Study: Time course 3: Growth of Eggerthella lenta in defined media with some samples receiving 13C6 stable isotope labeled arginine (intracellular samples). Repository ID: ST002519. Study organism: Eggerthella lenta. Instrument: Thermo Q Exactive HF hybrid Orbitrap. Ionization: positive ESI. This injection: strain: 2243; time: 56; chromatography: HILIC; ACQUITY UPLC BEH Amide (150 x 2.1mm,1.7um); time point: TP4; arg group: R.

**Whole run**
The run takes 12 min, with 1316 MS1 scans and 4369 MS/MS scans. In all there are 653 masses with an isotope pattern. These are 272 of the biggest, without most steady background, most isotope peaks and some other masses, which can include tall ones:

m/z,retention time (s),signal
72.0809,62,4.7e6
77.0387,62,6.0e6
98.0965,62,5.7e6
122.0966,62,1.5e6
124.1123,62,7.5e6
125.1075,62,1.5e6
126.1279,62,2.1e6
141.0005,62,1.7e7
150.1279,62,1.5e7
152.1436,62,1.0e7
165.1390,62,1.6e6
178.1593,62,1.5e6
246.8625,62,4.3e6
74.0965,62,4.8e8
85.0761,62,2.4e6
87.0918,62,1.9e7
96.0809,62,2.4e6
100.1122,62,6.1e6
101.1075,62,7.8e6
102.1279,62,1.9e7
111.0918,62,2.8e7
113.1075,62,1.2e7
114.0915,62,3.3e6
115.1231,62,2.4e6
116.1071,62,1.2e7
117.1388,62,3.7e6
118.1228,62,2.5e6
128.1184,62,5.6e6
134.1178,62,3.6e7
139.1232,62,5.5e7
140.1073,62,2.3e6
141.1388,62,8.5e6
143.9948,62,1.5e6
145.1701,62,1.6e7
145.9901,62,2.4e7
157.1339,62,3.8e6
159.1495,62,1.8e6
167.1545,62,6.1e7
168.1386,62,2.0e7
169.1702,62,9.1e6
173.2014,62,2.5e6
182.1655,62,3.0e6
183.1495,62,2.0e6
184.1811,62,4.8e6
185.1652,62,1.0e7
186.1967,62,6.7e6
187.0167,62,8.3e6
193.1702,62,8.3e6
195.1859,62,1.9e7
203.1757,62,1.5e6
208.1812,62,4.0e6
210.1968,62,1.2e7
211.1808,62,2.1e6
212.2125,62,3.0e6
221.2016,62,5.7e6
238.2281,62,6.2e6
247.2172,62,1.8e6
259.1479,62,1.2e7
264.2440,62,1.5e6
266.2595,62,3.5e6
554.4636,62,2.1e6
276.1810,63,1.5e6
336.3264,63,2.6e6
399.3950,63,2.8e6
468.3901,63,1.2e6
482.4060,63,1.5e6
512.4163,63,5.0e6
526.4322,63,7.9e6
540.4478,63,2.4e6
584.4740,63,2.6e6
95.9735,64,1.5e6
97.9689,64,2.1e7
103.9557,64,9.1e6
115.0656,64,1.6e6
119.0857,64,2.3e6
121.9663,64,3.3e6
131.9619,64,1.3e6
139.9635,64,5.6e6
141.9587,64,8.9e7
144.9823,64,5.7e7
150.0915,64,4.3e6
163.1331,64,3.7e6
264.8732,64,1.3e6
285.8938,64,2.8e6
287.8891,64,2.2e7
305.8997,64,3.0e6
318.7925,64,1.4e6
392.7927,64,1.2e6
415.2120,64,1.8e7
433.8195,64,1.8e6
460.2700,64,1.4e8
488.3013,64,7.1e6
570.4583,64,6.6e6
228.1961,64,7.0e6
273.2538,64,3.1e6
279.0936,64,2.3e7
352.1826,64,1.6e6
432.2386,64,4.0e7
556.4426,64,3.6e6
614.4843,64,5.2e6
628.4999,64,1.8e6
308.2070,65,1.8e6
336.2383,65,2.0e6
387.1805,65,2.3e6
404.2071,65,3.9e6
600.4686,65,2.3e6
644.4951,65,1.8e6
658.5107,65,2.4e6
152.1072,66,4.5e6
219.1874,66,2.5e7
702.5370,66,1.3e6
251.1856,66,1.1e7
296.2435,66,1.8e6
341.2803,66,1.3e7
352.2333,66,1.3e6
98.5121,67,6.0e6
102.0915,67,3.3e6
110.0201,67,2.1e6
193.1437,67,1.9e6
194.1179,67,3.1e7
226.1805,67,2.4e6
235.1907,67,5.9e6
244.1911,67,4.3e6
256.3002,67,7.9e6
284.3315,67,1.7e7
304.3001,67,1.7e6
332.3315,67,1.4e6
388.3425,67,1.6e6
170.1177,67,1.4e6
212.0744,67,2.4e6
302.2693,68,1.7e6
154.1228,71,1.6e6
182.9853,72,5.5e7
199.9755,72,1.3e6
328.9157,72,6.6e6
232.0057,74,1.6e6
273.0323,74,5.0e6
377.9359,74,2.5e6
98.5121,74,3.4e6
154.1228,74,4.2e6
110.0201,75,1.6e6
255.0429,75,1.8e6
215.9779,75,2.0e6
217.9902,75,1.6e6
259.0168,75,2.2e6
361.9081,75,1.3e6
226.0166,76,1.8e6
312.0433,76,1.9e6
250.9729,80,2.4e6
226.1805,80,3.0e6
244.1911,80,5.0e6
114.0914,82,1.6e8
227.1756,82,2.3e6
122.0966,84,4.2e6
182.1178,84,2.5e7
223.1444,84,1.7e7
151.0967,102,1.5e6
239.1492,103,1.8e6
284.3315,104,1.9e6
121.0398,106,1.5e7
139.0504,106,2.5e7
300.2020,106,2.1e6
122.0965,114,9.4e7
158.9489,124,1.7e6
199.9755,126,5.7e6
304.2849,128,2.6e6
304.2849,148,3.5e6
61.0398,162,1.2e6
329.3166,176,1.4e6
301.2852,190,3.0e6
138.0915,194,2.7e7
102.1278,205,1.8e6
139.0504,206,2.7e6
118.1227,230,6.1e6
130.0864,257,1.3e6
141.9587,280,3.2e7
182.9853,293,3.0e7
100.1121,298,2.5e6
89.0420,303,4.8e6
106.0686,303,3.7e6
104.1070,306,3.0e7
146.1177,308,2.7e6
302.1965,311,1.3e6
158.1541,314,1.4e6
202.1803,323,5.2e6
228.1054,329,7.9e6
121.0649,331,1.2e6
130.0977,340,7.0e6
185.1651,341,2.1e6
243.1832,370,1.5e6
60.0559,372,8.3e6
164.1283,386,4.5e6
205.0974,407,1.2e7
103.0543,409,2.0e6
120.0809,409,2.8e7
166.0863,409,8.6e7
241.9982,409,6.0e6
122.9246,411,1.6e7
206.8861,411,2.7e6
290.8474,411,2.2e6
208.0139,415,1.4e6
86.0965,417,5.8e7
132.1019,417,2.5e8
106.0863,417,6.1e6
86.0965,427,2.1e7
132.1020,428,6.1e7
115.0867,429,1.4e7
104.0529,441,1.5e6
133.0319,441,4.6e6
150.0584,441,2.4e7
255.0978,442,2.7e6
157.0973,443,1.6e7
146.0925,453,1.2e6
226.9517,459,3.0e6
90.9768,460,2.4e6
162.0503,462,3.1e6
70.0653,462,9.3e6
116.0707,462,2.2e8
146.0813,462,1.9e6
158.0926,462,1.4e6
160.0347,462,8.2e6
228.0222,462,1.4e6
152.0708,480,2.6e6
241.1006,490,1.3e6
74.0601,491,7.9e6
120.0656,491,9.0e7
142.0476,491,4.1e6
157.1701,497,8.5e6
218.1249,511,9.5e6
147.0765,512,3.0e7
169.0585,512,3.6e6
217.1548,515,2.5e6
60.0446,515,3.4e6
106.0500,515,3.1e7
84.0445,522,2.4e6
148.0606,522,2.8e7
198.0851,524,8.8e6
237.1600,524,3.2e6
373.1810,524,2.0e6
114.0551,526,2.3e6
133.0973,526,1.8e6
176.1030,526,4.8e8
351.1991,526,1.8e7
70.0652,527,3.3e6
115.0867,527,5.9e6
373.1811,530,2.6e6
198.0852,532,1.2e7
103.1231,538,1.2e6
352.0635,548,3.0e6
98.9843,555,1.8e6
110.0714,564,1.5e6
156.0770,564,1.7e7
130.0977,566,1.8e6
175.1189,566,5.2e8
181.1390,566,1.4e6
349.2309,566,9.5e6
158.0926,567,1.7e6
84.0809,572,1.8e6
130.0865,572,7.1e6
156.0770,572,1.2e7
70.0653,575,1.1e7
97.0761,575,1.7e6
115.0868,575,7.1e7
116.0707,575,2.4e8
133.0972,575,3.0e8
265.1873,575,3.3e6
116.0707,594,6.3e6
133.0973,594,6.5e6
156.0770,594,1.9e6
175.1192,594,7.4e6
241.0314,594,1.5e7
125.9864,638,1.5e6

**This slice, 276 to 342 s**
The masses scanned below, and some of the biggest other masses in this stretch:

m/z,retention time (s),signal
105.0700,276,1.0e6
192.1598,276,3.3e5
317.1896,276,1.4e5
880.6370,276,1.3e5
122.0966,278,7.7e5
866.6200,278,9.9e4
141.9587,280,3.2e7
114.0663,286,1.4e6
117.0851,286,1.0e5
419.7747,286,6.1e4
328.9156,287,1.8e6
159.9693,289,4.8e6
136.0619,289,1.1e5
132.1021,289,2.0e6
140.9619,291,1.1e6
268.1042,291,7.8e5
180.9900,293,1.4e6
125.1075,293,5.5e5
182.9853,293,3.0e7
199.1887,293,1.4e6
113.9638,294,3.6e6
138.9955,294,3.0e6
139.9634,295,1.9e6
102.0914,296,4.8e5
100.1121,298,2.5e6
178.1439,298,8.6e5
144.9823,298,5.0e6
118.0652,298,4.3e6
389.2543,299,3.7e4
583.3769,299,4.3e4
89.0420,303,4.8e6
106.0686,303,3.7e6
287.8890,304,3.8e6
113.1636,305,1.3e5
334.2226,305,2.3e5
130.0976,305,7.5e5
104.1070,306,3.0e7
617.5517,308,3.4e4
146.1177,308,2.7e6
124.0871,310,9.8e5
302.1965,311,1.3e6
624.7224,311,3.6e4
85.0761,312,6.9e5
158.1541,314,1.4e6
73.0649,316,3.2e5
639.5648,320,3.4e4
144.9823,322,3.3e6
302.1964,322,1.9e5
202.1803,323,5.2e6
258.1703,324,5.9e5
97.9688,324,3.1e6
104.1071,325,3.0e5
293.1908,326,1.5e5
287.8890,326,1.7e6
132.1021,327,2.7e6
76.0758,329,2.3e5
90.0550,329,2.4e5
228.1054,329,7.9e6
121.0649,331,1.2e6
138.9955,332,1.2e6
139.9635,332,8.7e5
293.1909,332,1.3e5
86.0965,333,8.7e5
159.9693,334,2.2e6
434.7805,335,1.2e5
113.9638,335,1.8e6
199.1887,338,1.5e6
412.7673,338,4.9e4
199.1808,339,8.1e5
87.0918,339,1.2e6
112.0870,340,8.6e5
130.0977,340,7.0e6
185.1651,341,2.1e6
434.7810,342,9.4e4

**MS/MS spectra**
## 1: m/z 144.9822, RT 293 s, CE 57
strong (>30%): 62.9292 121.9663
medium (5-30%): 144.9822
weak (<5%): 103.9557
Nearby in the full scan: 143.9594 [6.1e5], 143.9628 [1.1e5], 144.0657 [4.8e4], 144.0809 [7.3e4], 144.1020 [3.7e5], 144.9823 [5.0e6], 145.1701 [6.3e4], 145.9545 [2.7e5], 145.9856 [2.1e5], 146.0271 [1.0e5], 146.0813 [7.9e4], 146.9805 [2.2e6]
Reads as inorganic or metal-containing ion. Estimated probability 0.80.

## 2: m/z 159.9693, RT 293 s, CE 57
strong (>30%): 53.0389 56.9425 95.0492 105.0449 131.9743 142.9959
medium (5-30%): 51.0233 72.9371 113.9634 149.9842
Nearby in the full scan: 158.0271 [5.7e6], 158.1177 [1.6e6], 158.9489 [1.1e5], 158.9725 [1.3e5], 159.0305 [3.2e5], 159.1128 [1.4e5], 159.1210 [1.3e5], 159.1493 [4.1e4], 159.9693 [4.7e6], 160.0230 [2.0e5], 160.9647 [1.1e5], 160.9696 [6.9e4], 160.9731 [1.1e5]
Neutral losses: CO to 131.9743, CH2O2 to 113.9634.

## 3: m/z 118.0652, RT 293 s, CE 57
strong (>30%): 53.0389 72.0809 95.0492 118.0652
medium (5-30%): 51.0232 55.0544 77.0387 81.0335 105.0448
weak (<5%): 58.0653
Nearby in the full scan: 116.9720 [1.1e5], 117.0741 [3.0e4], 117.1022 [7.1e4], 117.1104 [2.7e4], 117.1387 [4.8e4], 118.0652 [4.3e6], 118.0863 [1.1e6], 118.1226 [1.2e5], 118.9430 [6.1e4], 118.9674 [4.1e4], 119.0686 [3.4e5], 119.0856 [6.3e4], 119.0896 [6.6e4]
Composition C8H8N+; not identified further.

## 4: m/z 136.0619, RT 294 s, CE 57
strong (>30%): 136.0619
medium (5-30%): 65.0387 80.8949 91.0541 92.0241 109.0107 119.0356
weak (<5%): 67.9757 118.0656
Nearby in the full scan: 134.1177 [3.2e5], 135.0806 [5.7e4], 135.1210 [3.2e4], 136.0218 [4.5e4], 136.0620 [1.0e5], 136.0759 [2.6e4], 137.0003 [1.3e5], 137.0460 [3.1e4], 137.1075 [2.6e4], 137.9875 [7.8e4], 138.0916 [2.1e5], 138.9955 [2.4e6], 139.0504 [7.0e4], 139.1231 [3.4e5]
Composition C5H6N5+; not identified further.

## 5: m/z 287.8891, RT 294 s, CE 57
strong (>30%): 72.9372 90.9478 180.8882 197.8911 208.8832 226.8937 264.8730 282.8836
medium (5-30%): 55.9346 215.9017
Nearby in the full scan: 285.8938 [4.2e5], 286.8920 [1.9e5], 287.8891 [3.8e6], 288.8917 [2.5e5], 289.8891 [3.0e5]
Reads as inorganic or metal-containing ion. Estimated probability 0.80.

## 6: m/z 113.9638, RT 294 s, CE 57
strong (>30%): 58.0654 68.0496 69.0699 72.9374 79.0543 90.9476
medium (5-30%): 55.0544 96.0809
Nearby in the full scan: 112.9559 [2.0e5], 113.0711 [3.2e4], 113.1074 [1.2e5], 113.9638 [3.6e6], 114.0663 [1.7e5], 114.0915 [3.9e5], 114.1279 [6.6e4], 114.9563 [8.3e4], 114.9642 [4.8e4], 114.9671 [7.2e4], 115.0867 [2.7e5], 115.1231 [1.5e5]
Reads as iron adduct ion (FeC2H4NO+). Estimated probability 0.97.

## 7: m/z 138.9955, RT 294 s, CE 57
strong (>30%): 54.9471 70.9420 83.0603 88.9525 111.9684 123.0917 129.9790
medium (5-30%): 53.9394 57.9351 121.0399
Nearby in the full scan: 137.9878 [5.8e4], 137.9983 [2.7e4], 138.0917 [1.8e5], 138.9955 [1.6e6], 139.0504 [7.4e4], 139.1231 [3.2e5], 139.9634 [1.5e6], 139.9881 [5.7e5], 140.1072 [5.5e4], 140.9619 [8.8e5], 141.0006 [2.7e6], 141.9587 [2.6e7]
Reads as inorganic or metal-containing ion. Estimated probability 0.80.

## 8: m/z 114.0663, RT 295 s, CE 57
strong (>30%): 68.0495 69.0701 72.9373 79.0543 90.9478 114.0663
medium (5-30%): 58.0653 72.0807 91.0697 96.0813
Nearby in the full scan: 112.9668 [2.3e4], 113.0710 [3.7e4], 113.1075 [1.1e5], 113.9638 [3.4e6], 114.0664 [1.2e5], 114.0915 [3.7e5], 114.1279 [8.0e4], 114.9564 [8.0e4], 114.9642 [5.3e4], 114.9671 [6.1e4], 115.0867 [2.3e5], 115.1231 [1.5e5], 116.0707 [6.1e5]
Tentative composition C4H8N3O+. The spectrum may be mixed.

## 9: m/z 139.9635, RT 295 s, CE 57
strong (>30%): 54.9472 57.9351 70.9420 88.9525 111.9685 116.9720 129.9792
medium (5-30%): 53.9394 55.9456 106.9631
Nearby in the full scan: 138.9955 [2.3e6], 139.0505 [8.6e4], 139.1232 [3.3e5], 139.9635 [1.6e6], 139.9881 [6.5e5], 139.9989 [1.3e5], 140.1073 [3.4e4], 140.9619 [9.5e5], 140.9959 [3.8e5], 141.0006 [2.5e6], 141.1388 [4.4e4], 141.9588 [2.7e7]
Reads as inorganic or metal-containing ion. Estimated probability 0.80.

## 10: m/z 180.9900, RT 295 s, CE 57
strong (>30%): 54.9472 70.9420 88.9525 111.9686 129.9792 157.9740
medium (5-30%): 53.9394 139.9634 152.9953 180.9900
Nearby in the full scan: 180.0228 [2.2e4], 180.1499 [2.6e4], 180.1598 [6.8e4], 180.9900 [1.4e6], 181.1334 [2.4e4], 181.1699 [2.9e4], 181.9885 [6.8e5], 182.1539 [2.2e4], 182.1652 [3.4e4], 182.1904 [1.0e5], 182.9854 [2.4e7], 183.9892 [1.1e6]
Reads as inorganic or metal-containing ion. Estimated probability 0.80.

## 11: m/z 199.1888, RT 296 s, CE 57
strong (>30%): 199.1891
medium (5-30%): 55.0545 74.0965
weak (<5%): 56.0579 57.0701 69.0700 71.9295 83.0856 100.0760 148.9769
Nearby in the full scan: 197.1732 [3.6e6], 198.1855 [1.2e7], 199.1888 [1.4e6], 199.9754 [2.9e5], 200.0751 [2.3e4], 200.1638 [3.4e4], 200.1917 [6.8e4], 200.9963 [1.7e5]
Low-mass fragments fit 74.0965 C4H12N+.

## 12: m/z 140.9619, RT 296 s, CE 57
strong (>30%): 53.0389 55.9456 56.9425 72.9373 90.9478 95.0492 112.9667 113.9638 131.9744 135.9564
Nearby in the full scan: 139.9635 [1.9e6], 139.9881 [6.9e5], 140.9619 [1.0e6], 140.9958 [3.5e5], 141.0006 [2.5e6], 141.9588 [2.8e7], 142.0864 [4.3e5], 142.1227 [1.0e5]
Reads as inorganic or metal-containing ion. Estimated probability 0.80. The spectrum may be mixed.

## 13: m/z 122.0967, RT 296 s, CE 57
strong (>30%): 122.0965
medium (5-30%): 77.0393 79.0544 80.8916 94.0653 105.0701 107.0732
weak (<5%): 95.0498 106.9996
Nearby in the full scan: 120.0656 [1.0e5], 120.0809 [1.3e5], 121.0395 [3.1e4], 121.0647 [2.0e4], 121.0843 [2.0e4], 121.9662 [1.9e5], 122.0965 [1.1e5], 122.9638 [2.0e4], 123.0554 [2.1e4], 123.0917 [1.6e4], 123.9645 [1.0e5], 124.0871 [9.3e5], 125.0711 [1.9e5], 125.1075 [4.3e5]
Tentatively 2-Ethylaniline, CCc1ccccc1N (C8H11N, [M+H]+). Estimated probability 0.53. Class: Benzene and substituted derivatives. The spectrum may be mixed.
Possible structures for C8H11N [M+H]+ (probability):
  2-Ethylaniline, CCc1ccccc1N, p=0.53
  3-ethylaniline, CCc1cccc(N)c1, p=0.05
  4-ethylaniline, CCc1ccc(N)cc1, p=0.04
  something else, p=0.38
Assigned peaks:
  77.0393 C6H5+
  79.0544 C6H7+
  94.0653 C6H8N+
  105.0701 C8H9+
  107.0732 C7H9N+•
  122.0965 precursor

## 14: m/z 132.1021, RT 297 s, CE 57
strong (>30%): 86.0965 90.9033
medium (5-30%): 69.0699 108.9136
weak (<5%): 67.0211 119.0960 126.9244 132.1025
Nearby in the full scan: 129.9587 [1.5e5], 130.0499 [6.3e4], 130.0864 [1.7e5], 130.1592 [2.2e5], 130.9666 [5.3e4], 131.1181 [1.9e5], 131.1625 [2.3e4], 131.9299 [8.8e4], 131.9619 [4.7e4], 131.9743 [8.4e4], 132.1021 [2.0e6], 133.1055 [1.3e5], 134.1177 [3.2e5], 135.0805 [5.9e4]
Tentatively Leucine, CC(C)CC(N)C(=O)O or a related isomer (C6H13NO2, [M+H]+). Estimated probability 0.55. Class: Carboxylic acids and derivatives.
Assigned peaks:
  69.0699 C5H9+
  86.0965 C5H12N+
  132.1025 precursor

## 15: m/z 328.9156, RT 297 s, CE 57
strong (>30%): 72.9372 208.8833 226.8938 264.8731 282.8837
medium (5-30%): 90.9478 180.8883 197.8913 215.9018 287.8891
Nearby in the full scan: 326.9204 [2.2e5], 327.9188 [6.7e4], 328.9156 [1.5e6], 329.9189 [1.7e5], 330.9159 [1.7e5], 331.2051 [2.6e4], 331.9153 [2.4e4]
Reads as inorganic or metal-containing ion. Estimated probability 0.80.

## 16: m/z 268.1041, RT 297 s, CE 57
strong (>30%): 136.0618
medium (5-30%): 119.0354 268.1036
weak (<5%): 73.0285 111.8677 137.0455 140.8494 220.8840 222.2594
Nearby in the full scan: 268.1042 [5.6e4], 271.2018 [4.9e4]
[M+H]+ of C10H13N5O4, probably Adenosine, Nc1ncnc2c1ncn2C1OC(CO)C(O)C1O. Estimated probability 0.84. Class: Purine nucleosides.
Possible structures for C10H13N5O4 [M+H]+ (probability):
  Adenosine, Nc1ncnc2c1ncn2C1OC(CO)C(O)C1O, p=0.84
  something else, p=0.16
Assigned peaks:
  119.0354 C5H3N4+
  136.0618 C5H6N5+ protonated adenine
  137.0455 C5H5N4O+
  268.1036 precursor

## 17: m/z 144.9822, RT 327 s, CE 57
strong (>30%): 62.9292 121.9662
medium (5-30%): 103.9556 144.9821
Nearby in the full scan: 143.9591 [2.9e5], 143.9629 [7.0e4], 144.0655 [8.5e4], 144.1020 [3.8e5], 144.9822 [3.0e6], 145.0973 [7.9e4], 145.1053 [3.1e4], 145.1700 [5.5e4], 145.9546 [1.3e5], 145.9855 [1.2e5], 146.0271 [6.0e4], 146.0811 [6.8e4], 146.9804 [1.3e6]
Reads as inorganic or metal-containing ion. Estimated probability 0.80.

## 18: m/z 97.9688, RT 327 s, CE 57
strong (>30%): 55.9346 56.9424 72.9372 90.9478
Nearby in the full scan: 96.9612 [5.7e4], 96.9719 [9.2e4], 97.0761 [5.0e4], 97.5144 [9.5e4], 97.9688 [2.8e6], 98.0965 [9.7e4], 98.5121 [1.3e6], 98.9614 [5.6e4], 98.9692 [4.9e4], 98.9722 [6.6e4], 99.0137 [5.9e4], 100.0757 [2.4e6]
Reads as inorganic or metal-containing ion. Estimated probability 0.80.

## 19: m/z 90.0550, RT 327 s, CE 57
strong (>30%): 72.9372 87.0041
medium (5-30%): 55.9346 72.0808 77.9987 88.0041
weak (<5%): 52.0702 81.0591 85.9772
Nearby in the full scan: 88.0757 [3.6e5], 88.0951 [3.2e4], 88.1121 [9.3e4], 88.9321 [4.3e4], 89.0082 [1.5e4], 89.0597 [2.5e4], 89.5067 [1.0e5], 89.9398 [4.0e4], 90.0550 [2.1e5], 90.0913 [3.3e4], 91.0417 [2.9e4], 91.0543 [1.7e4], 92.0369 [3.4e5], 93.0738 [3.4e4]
Composition C3H8NO2+; not identified further. Some main peaks are unassigned, so the spectrum may be mixed.

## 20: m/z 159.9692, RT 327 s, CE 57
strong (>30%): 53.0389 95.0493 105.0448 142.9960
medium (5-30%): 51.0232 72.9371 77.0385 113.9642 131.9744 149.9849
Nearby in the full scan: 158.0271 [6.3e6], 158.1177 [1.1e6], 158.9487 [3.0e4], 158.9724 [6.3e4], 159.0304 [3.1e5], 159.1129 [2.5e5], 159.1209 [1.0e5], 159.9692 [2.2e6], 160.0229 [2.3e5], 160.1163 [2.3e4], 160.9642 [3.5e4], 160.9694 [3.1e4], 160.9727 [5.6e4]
Neutral losses: CO to 131.9744.

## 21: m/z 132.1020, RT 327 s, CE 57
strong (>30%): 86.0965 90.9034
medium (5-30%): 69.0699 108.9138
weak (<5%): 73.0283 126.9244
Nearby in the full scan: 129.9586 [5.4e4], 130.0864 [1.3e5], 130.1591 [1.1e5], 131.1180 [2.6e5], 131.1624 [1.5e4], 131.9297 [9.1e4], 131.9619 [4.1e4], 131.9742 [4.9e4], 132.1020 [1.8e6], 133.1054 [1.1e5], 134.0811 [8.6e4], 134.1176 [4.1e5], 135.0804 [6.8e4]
Tentatively Leucine, CC(C)CC(N)C(=O)O or a related isomer (C6H13NO2, [M+H]+). Estimated probability 0.55. Class: Carboxylic acids and derivatives.
Assigned peaks:
  69.0699 C5H9+
  86.0965 C5H12N+

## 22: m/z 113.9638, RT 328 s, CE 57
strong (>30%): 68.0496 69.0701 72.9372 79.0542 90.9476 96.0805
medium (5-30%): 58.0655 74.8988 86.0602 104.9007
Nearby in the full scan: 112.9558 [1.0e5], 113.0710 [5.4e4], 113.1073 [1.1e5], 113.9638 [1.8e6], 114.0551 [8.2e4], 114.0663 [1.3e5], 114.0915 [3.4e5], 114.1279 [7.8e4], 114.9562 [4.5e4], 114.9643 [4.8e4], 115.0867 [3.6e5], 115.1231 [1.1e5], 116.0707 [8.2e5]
Reads as iron adduct ion (FeC2H4NO+). Estimated probability 0.97.

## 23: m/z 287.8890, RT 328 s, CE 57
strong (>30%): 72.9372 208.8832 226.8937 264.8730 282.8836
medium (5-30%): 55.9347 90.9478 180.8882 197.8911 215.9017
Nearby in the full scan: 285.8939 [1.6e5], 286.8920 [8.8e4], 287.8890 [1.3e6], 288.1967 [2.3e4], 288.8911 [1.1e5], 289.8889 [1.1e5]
Reads as inorganic or metal-containing ion. Estimated probability 0.80.

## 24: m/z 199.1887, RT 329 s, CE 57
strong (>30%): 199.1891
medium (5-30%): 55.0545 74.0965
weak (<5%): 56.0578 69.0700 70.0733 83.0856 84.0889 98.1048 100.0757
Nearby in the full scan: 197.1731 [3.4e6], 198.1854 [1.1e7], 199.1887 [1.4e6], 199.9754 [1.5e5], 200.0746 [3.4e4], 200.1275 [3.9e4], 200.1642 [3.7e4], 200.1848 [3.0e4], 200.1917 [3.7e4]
Low-mass fragments fit 74.0965 C4H12N+.

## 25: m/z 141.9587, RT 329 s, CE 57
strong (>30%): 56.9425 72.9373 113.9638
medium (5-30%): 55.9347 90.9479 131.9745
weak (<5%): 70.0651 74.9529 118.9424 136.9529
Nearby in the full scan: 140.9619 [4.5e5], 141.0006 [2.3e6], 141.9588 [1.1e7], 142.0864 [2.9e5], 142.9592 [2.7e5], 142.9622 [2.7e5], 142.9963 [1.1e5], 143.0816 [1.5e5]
Reads as inorganic or metal-containing ion. Estimated probability 0.80.

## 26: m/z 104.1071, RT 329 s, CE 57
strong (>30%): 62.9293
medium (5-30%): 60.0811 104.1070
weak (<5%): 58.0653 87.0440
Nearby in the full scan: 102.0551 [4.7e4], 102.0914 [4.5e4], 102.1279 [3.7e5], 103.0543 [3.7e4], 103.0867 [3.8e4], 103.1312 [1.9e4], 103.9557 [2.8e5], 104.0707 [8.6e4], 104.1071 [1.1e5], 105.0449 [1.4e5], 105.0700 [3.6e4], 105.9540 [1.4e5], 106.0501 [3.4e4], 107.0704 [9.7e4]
Composition C5H14NO+; not identified further. Some main peaks are unassigned, so the spectrum may be mixed. The spectrum may be mixed.

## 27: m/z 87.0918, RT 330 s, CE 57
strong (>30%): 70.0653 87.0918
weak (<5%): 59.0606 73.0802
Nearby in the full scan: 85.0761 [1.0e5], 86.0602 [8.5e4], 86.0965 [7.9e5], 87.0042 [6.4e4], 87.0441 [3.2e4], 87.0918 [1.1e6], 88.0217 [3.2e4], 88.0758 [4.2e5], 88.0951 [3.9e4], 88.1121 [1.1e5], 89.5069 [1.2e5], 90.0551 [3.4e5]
Ion C4H11N2+, likely [M+H]+ of C4H10N2; structure open. Estimated probability 0.84.
Assigned peaks:
  59.0606 C2H7N2+
  70.0653 C4H8N+
  87.0918 precursor

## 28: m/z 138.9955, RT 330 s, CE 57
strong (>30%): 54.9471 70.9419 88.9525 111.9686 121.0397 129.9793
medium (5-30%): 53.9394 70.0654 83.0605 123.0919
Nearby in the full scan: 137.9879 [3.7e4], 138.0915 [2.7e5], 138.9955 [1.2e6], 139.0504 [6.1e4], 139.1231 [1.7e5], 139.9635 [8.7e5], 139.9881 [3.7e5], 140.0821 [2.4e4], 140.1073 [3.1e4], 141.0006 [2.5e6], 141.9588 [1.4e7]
Reads as inorganic or metal-containing ion. Estimated probability 0.80.

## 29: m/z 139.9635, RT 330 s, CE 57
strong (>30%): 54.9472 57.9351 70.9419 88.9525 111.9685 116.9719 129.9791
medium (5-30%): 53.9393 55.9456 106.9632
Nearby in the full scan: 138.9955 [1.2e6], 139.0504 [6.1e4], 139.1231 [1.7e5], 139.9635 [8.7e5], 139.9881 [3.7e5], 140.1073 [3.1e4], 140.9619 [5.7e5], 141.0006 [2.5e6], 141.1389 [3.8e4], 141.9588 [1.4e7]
Reads as inorganic or metal-containing ion. Estimated probability 0.80.

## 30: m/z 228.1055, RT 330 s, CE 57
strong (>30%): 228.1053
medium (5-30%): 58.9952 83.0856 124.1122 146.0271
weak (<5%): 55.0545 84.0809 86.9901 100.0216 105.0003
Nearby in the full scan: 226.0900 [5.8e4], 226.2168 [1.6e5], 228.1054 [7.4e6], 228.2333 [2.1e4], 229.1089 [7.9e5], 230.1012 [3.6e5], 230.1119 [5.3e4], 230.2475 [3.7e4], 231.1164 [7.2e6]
Ion C11H18NO2S+, likely [M+H]+ of C11H17NO2S; structure open. Estimated probability 0.91. Class: Carboxylic acids and derivatives.
Assigned peaks:
  55.0545 C4H7+
  58.9952 C2H3S+
  83.0856 C6H11+
  84.0809 C5H10N+
  86.9901 C3H3OS+
  100.0216 C4H6NS+
  105.0003 C3H5O2S+
  124.1122 C8H14N+
  146.0271 C5H8NO2S+
  228.1053 precursor

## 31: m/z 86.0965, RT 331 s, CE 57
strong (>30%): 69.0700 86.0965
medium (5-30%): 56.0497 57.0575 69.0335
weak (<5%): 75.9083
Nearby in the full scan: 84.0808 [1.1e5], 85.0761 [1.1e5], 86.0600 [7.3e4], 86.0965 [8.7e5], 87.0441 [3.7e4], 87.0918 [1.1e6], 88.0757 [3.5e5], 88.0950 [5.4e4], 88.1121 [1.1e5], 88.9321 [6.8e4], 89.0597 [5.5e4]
Tentative composition C5H12N+. Estimated probability 0.88.
Possible structures for C5H11N [M+H]+ (probability):
  pent-1-en-2-amine, C=C(N)CCC, p=0.13
  Piperidine, C1CCNCC1, p=0.09
  3-methylbutan-2-imine, CC(=N)C(C)C, p=0.08
  3-methylbut-1-en-1-amine, CC(C)C=CN, p=0.06
  Cyclopentylamine, NC1CCCC1, p=0.03
  something else, p=0.61
Assigned peaks:
  56.0497 C3H6N+
  69.0700 C5H9+
  86.0965 precursor

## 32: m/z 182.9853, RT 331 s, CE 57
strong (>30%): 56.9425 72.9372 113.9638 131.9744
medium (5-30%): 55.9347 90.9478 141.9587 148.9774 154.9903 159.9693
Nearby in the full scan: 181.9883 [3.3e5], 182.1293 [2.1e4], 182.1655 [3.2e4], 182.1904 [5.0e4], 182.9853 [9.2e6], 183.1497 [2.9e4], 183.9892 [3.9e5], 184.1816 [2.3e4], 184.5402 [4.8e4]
Reads as inorganic or metal-containing ion. Estimated probability 0.80.

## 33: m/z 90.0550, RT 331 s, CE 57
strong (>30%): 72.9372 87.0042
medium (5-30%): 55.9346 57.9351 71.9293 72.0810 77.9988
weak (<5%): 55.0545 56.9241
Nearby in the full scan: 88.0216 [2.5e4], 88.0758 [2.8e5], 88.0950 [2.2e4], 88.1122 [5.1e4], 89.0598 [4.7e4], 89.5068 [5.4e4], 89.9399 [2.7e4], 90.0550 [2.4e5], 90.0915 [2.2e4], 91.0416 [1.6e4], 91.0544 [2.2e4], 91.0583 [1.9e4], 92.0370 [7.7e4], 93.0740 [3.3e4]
Composition C3H8NO2+; not identified further. Some main peaks are unassigned, so the spectrum may be mixed.

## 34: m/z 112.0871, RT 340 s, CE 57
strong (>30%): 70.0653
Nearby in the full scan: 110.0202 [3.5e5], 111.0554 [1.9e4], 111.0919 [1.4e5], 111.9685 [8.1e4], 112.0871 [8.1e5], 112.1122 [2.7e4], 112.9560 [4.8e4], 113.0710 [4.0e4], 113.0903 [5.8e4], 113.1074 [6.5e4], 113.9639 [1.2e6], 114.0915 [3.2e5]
Composition C5H10N3+; not identified further. Estimated probability 0.99.
Assigned peaks:
  70.0653 C4H8N+

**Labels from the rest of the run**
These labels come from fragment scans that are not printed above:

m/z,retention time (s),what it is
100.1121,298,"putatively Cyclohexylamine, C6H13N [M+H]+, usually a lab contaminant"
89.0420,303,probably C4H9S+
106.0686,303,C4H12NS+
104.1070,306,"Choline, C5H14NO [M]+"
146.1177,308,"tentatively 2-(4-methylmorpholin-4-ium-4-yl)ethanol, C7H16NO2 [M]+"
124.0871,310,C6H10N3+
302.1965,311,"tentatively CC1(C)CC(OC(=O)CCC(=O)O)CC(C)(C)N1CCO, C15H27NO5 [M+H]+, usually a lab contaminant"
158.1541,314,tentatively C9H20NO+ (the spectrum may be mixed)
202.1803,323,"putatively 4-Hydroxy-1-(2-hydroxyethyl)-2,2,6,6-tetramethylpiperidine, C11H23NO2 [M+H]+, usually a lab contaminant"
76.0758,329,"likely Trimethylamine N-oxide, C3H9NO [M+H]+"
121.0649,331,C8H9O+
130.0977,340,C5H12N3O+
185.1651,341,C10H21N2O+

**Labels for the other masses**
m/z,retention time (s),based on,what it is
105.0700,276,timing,probably [M+H-NH3]+ of the molecule that gives 122.0966 (tentatively 2-Ethylaniline)
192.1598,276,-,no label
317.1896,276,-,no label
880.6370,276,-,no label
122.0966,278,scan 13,"tentatively 2-Ethylaniline, C8H11N [M+H]+ (the spectrum may be mixed)"
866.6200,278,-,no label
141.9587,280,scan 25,probably an inorganic or metal-containing ion
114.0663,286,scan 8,tentatively C4H8N3O+ (the spectrum may be mixed)
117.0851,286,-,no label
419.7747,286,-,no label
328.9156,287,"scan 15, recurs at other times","probably an inorganic or metal-containing ion (perhaps background, or a peak's tail)"
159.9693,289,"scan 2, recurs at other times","no label (perhaps background, or a peak's tail)"
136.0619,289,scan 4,probably C5H6N5+
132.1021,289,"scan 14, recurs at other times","tentatively Leucine or an isomer, C6H13NO2 [M+H]+ (perhaps background, or a peak's tail)"
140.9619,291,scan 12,probably an inorganic or metal-containing ion
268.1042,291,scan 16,"likely Adenosine, C10H13N5O4 [M+H]+"
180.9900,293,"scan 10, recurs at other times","probably an inorganic or metal-containing ion (perhaps background, or a peak's tail)"
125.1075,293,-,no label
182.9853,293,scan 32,probably an inorganic or metal-containing ion
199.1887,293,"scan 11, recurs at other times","no label (perhaps background, or a peak's tail)"
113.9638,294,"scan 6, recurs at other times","probably an iron adduct ion (perhaps background, or a peak's tail)"
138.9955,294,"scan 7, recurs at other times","probably an inorganic or metal-containing ion (perhaps background, or a peak's tail)"
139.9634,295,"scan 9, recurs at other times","probably an inorganic or metal-containing ion (perhaps background, or a peak's tail)"
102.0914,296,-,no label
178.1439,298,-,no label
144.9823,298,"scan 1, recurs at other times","probably an inorganic or metal-containing ion (perhaps background, or a peak's tail)"
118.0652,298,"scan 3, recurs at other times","probably C8H8N+ (perhaps background, or a peak's tail)"
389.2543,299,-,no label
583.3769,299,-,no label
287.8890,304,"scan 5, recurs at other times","probably an inorganic or metal-containing ion (perhaps background, or a peak's tail)"
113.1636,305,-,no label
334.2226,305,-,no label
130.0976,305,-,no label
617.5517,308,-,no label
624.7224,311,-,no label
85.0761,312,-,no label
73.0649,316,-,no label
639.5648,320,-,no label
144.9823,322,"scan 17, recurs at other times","probably an inorganic or metal-containing ion (perhaps background, or a peak's tail)"
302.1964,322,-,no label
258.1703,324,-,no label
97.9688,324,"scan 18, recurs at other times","probably an inorganic or metal-containing ion (perhaps background, or a peak's tail)"
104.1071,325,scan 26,probably C5H14NO+ (the spectrum may be mixed)
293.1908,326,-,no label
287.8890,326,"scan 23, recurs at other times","probably an inorganic or metal-containing ion (perhaps background, or a peak's tail)"
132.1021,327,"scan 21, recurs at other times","tentatively Leucine or an isomer, C6H13NO2 [M+H]+ (perhaps background, or a peak's tail)"
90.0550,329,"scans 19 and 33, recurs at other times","probably C3H8NO2+ (the spectrum may be mixed) (perhaps background, or a peak's tail)"
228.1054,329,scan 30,probably C11H17NO2S [M+H]+
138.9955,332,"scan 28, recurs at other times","probably an inorganic or metal-containing ion (perhaps background, or a peak's tail)"
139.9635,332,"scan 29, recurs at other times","probably an inorganic or metal-containing ion (perhaps background, or a peak's tail)"
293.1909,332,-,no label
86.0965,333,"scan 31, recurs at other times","tentatively C5H12N+ (perhaps background, or a peak's tail)"
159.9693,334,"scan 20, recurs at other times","no label (perhaps background, or a peak's tail)"
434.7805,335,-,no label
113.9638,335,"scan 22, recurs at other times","probably an iron adduct ion (perhaps background, or a peak's tail)"
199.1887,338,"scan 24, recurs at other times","no label (perhaps background, or a peak's tail)"
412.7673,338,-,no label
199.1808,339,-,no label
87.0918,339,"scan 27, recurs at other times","probably C4H10N2 [M+H]+ (perhaps background, or a peak's tail)"
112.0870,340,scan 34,C5H10N3+
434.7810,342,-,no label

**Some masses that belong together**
- At 278 s, 2 masses probably come from one molecule, tentatively 2-Ethylaniline (C8H11N): 122.0966 [M+H]+ and 105.0700 [M+H-NH3]+.